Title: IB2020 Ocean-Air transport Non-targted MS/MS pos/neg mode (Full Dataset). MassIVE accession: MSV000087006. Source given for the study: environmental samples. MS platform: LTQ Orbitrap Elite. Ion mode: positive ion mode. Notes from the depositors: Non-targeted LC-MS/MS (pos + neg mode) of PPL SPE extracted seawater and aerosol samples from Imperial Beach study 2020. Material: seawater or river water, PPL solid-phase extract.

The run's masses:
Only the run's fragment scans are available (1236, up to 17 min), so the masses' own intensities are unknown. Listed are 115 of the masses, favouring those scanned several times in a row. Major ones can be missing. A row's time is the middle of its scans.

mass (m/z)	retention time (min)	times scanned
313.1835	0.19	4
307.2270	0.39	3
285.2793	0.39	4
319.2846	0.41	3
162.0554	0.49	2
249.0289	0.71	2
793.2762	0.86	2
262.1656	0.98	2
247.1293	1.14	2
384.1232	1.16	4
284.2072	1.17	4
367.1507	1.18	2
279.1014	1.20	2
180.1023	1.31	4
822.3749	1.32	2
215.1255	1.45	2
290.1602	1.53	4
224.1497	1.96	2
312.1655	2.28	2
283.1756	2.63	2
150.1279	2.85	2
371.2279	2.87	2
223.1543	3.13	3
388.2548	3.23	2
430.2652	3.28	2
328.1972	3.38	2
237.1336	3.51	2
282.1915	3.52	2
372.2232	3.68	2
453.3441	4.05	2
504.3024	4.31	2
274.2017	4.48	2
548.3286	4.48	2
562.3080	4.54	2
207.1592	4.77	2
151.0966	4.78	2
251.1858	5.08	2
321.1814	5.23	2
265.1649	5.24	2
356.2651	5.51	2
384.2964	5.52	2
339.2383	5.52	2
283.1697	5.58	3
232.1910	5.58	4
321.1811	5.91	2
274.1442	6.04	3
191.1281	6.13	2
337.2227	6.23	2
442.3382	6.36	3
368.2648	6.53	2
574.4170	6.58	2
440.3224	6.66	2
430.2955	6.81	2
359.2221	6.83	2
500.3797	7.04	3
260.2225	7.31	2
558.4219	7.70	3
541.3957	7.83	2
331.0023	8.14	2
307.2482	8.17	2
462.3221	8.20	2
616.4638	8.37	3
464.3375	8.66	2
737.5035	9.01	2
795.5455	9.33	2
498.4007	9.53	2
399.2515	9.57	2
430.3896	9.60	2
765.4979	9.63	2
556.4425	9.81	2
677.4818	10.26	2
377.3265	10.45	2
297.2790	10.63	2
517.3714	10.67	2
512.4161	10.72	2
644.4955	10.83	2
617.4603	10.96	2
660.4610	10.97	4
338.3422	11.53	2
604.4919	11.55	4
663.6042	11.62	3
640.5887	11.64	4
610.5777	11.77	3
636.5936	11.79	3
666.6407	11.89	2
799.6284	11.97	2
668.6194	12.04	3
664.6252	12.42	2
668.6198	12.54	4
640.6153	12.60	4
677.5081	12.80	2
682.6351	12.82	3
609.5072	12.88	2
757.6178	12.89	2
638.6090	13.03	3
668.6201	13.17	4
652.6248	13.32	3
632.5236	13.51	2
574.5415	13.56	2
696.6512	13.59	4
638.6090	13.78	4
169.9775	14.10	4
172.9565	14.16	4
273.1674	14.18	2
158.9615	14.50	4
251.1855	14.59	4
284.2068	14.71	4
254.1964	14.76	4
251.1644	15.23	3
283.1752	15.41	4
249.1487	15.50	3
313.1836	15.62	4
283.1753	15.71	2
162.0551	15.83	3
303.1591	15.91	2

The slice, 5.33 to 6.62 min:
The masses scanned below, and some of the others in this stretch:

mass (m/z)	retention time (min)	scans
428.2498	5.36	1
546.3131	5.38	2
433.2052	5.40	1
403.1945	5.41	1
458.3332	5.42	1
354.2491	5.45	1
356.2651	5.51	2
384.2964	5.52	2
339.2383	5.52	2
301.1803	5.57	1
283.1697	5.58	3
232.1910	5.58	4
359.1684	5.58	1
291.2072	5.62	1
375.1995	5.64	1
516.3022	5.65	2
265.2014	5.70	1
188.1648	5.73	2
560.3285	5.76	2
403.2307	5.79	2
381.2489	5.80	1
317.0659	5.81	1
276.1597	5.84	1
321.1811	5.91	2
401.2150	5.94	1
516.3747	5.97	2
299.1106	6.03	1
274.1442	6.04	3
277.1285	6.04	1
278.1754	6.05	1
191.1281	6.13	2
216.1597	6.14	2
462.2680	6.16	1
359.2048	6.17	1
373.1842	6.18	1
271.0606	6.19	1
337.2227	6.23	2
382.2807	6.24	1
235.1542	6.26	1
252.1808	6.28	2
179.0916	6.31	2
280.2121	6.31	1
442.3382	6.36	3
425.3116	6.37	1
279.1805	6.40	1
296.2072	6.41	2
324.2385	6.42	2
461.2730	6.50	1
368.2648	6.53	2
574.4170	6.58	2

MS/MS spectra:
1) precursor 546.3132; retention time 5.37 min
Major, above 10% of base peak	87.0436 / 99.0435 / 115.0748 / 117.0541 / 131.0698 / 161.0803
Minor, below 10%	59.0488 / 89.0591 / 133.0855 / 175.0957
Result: Assigned product ions: 161.0803 C7H13O4+, 131.0698 C6H11O3+, 117.0541 C5H9O3+, 115.0748 C6H11O2+, 99.0435 C5H7O2+, 87.0436 C4H7O2+. Likely formula C23H44O13 ([M+NH4]+, ion C23H48NO13+). Confidence 0.99.
Structure candidates for C23H44O13 [M+NH4]+, most likely first:
  0.18 COC(=O)CCOCCOCCOCCOCCOCCOCCOCCOCCOCCC(=O)O
  0.06 COC(=O)CCOCCOCCOCCOCCOCCOCCOCCOCCOCC(=O)OC
  0.76 none of these

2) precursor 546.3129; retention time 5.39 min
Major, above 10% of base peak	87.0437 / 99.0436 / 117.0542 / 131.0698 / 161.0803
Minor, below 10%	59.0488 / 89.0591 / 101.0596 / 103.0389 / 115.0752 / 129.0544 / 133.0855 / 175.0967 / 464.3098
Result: Assigned product ions: 161.0803 C7H13O4+, 117.0542 C5H9O3+. Likely formula C23H44O13 ([M+NH4]+, ion C23H48NO13+). Confidence 0.98.
Structure candidates for C23H44O13 [M+NH4]+, most likely first:
  0.18 COC(=O)CCOCCOCCOCCOCCOCCOCCOCCOCCOCCC(=O)O
  0.06 COC(=O)CCOCCOCCOCCOCCOCCOCCOCCOCCOCC(=O)OC
  0.76 none of these

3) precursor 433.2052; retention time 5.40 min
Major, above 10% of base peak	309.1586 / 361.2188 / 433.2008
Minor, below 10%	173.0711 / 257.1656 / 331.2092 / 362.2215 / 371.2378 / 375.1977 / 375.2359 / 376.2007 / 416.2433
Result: Ion formula probably C18H34NaO10+. Another ion of the same compound would help confirm this.

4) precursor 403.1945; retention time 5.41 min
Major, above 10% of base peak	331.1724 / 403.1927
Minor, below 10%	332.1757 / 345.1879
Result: Fragments: 345.1879 C15H30NaO7+, 331.1724 C14H28NaO7+. Likely formula C17H32O9 ([M+Na]+, ion C17H32NaO9+). Confidence 0.83.
Structure candidates for C17H32O9 [M+Na]+, most likely first:
  0.21 C=CCOCCOCCOCCOCCOCCOCCOCC(=O)O
  0.13 C=COCCOCCOCCOCCOCCOCCOCCC(=O)O
  0.04 C=CC(=O)OCCOCCOCCOCCOCCOCCOCCO
  0.62 none of these

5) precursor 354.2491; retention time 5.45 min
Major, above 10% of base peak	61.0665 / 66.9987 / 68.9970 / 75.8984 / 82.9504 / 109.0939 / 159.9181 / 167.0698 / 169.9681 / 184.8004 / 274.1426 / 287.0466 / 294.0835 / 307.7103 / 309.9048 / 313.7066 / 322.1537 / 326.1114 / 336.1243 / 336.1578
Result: Ion formula probably C16H36NO7+. A better scan would help confirm this.

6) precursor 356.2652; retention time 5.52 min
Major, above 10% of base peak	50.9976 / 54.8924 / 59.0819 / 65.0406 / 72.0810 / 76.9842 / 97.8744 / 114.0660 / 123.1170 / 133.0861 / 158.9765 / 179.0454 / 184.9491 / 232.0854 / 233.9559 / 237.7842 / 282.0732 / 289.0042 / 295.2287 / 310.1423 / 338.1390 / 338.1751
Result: Ion formula C16H38NO7+; adduct and structure open. A better scan would help confirm this.

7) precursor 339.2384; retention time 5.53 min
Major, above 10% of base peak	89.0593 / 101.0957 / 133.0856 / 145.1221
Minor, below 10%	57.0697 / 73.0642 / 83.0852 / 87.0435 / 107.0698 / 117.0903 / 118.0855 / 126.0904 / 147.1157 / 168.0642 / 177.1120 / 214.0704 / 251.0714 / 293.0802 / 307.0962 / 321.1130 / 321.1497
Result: Assigned product ions: 177.1120 C8H17O4+, 145.1221 C8H17O2+, 133.0856 C6H13O3+, 107.0698 C4H11O3+, 101.0957 C6H13O+, 89.0593 C4H9O2+. [M+H]+ of C16H34O7; best candidate, uncertain: CCCCOCCOCCOCCOCCOCCOCCO. Confidence 0.64.
Structure candidates for C16H34O7 [M+H]+, most likely first:
  0.64 CCCCOCCOCCOCCOCCOCCOCCO
  0.04 CCC(C)C(O)COCCOCCOCCOCCOCCO
  0.32 none of these

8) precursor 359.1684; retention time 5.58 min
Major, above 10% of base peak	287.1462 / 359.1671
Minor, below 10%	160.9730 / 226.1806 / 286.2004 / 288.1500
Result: Ion formula probably C15H28NaO8+. Confidence 0.59.

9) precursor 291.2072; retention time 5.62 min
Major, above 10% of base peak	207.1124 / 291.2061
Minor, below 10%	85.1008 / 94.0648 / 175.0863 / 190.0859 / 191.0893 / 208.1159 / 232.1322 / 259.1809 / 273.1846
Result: Peaks explained: 207.1124 C11H15N2O2+, 190.0859 C11H12NO2+, 175.0863 C10H11N2O+, 94.0648 C6H8N+. Likely formula C17H26N2O2 ([M+H]+, ion C17H27N2O2+). Confidence 0.88.

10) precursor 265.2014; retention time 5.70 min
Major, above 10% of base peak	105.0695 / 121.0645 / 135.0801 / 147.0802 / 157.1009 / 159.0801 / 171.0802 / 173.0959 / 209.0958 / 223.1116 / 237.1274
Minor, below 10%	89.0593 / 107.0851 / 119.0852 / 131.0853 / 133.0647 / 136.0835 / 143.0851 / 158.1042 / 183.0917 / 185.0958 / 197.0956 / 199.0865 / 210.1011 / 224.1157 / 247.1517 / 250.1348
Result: Ion formula C13H29O5+; adduct and structure open. A better scan would help confirm this.

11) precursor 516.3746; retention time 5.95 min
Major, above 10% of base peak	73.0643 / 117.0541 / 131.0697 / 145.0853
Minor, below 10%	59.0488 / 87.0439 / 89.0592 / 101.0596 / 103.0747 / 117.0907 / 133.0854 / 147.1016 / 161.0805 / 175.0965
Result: Peaks explained: 145.0853 C7H13O3+, 131.0697 C6H11O3+, 117.0541 C5H9O3+, 73.0643 C4H9O+. Likely formula C24H50O10 ([M+NH4]+, ion C24H54NO10+). Confidence 0.86.

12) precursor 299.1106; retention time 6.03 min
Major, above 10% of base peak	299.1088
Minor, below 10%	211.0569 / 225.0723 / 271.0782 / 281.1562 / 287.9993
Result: Fragments: 271.0782 C10H16NaO7+, 225.0723 C9H14NaO5+, 211.0569 C8H12NaO5+. Best structure, with high confidence: Triethyl citrate, CCOC(=O)CC(O)(CC(=O)OCC)C(=O)OCC (C12H20O7, [M+Na]+). Confidence 0.92.
Structure candidates for C12H20O7 [M+Na]+, most likely first:
  0.92 Triethyl citrate, CCOC(=O)CC(O)(CC(=O)OCC)C(=O)OCC
  0.08 none of these

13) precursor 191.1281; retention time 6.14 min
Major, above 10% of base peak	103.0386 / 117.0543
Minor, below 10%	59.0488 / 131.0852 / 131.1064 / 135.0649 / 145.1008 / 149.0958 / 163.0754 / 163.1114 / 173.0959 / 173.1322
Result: Fragments: 117.0543 C5H9O3+, 103.0386 C4H7O3+, 59.0488 C3H7O+. Likely formula C9H18O4 ([M+H]+, ion C9H19O4+). Confidence 0.94.

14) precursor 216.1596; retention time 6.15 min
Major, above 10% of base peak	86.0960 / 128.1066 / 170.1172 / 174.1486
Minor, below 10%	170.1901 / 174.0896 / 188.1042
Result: Peaks explained: 170.1172 C9H16NO2+, 128.1066 C7H14NO+. Best structure, with high confidence: Ethyl 3-(N-butylacetamido)propionate, CCCCN(CCC(=O)OCC)C(C)=O (C11H21NO3, [M+H]+). Confidence 0.94.
Structure candidates for C11H21NO3 [M+H]+, most likely first:
  0.94 Ethyl 3-(N-butylacetamido)propionate, CCCCN(CCC(=O)OCC)C(C)=O
  0.06 none of these

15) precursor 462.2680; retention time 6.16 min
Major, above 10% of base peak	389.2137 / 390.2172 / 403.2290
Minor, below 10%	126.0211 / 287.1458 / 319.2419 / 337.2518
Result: Ion formula probably C26H40NO4S+. A better scan would help confirm this. Confidence 0.77.

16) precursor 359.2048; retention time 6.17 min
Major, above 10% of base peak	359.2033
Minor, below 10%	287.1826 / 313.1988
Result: Neutral losses: CH2O2 to 313.1988. Ion formula probably C14H27N6O5+. A better scan would help confirm this. Confidence 0.78.

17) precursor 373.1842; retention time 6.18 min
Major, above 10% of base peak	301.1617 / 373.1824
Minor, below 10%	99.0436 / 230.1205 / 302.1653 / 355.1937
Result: Fragments with one fitting formula: 99.0436 C5H7O2+. Ranked ion formulas (unconfirmed): C22H29O3S+ 0.09. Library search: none.

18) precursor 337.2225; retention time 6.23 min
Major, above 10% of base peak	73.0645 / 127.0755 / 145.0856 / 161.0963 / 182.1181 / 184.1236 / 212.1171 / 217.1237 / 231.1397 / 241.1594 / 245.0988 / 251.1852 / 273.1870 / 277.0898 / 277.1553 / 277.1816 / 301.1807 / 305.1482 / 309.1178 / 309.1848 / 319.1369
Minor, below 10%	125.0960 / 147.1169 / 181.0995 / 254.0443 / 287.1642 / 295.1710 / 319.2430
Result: Assigned ions: 251.1852 C12H27O5+, 145.0856 C7H13O3+, 127.0755 C7H11O2+, 73.0645 C4H9O+. Ion formula probably C16H33O7+.

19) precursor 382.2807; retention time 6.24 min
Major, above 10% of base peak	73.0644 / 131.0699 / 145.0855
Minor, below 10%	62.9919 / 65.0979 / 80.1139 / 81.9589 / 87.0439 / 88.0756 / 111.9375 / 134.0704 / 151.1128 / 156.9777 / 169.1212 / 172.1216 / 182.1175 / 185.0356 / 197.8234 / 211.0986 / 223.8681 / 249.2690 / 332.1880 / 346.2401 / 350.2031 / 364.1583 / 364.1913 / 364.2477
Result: Assigned product ions: 145.0855 C7H13O3+, 131.0699 C6H11O3+, 87.0439 C4H7O2+, 73.0644 C4H9O+. Likely formula C18H36O7 ([M+NH4]+, ion C18H40NO7+). Confidence 0.78.

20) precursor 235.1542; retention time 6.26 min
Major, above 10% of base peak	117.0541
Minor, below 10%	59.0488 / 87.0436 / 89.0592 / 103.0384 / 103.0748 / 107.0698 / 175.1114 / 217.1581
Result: Fragments: 117.0541 C5H9O3+, 103.0748 C5H11O2+, 59.0488 C3H7O+. [M+H]+ of C11H22O5; a weak lead is methyl 2-[2-(2-butoxyethoxy)ethoxy]acetate, CCCCOCCOCCOCC(=O)OC or something close to it. Confidence 0.51.
Structure candidates for C11H22O5 [M+H]+, most likely first:
  0.38 methyl 2-[2-(2-butoxyethoxy)ethoxy]acetate, CCCCOCCOCCOCC(=O)OC
  0.62 none of these

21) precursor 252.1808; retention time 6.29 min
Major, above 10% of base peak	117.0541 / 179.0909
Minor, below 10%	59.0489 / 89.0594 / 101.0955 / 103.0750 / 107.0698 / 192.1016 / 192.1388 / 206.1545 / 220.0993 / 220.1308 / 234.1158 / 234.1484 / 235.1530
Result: Comes out with scan 20, and the two masses fit one molecule, C11H22O5, as [M+H]+ there and [M+NH4]+ here. The ion is then C11H26NO5+.
Structure candidates for C11H22O5 [M+NH4]+, most likely first:
  0.47 methyl 2-[2-(2-butoxyethoxy)ethoxy]acetate, CCCCOCCOCCOCC(=O)OC
  0.03 CCCCOCCOCCOC(=O)COC (in silico)
  0.50 none of these

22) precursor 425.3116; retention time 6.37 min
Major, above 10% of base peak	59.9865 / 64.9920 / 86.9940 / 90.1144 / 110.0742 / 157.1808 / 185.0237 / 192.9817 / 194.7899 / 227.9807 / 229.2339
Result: Ion formula C21H45O8+; adduct and structure open. A better scan would help confirm this.

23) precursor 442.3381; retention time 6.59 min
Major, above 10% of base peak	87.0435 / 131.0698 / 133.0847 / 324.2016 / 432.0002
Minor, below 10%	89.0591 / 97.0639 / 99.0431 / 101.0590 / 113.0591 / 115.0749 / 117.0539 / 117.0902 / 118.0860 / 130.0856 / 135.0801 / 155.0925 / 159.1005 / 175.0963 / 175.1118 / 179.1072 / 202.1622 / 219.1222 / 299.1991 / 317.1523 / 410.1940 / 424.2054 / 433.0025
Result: [M+NH4]+ of C21H44O8, probably PPG (7), CC(O)COC(C)COC(C)COC(C)COC(C)COC(C)COC(C)CO. A better scan would help confirm this. Confidence 0.77.
Structure candidates for C21H44O8 [M+NH4]+, most likely first:
  0.77 PPG (7), CC(O)COC(C)COC(C)COC(C)COC(C)COC(C)COC(C)CO
  0.23 none of these

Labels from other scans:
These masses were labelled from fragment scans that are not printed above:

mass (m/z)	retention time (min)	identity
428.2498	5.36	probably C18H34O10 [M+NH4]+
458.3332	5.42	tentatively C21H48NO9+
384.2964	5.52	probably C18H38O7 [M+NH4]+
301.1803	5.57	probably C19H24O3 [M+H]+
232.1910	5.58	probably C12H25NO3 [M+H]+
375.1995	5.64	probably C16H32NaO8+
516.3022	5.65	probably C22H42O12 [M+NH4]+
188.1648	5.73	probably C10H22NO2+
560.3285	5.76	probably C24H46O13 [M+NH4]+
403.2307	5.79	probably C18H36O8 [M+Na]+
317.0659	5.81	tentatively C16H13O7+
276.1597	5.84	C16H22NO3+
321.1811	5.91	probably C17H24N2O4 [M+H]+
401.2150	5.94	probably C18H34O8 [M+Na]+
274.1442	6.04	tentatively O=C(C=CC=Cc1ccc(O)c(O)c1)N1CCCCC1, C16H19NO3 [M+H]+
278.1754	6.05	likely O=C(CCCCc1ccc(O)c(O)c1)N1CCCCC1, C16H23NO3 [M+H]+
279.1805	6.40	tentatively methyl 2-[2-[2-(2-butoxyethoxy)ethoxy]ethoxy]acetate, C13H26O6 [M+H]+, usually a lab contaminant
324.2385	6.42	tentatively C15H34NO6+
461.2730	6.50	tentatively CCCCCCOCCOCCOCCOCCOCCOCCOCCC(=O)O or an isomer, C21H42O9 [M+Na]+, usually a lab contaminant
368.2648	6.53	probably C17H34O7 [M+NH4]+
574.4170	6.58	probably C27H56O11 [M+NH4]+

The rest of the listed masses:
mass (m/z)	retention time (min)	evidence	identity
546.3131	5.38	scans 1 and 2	probably C23H44O13 [M+NH4]+
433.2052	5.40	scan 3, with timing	probably [M+Na]+ of the molecule that gives 428.2498 (C18H34O10)
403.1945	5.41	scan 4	probably C17H32O9 [M+Na]+
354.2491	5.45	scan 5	tentatively C16H36NO7+
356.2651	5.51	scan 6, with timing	probably [M+NH4]+ of the molecule that gives 339.2383 (tentatively CCCCOCCOCCOCCOCCOCCOCCO), usually a lab contaminant
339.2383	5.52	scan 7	tentatively CCCCOCCOCCOCCOCCOCCOCCO, C16H34O7 [M+H]+, usually a lab contaminant
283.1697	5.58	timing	probably [M+H-H2O]+ of the molecule that gives 301.1803 (C19H24O3)
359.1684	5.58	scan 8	tentatively C15H28NaO8+
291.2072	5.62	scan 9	probably C17H26N2O2 [M+H]+
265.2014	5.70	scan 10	probably C13H29O5+
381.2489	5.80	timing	probably [M+H]+ of the molecule that gives 403.2307 (C18H36O8)
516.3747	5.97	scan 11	probably C24H50O10 [M+NH4]+
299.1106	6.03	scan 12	Triethyl citrate, C12H20O7 [M+Na]+, usually a lab contaminant
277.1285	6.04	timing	probably [M+H]+ of the molecule that gives 299.1106 (Triethyl citrate), usually a lab contaminant
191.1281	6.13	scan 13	probably C9H18O4 [M+H]+
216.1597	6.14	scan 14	Ethyl 3-(N-butylacetamido)propionate, C11H21NO3 [M+H]+
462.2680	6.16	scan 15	tentatively C26H40NO4S+
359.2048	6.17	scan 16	tentatively C14H27N6O5+
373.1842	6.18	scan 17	no label
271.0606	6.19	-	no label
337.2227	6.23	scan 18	tentatively C16H33O7+
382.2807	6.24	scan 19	probably C18H36O7 [M+NH4]+
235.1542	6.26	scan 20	tentatively methyl 2-[2-(2-butoxyethoxy)ethoxy]acetate or an isomer, C11H22O5 [M+H]+, usually a lab contaminant
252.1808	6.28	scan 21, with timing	probably [M+NH4]+ of the molecule that gives 235.1542 (tentatively methyl 2-[2-(2-butoxyethoxy)ethoxy]acetate or an isomer), usually a lab contaminant
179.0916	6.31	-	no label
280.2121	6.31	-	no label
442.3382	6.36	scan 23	likely PPG (7), C21H44O8 [M+NH4]+, usually a lab contaminant
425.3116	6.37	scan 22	probably C21H45O8+
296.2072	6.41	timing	probably [M+NH4]+ of the molecule that gives 279.1805 (C13H26O6), usually a lab contaminant

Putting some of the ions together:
- At 5.36 min, 2 masses probably come from one molecule, C18H34O10: 428.2498 [M+NH4]+ and 433.2052 [M+Na]+.
- At 5.52 min, 2 masses probably come from one molecule, tentatively CCCCOCCOCCOCCOCCOCCOCCO (C16H34O7), usually a lab contaminant: 339.2383 [M+H]+ and 356.2651 [M+NH4]+.
- At 5.57 min, 2 masses probably come from one molecule, C19H24O3: 301.1803 [M+H]+ and 283.1697 [M+H-H2O]+.
- At 5.79 min, 2 masses probably come from one molecule, C18H36O8: 403.2307 [M+Na]+ and 381.2489 [M+H]+.
- At 6.03 min, 2 masses probably come from one molecule, Triethyl citrate (C12H20O7), usually a lab contaminant: 299.1106 [M+Na]+ and 277.1285 [M+H]+.
- At 6.26 min, 2 masses probably come from one molecule, tentatively methyl 2-[2-(2-butoxyethoxy)ethoxy]acetate or an isomer (C11H22O5), usually a lab contaminant: 235.1542 [M+H]+ and 252.1808 [M+NH4]+.
- At 6.40 min, 2 masses probably come from one molecule, tentatively methyl 2-[2-[2-(2-butoxyethoxy)ethoxy]ethoxy]acetate (C13H26O6), usually a lab contaminant: 279.1805 [M+H]+ and 296.2072 [M+NH4]+.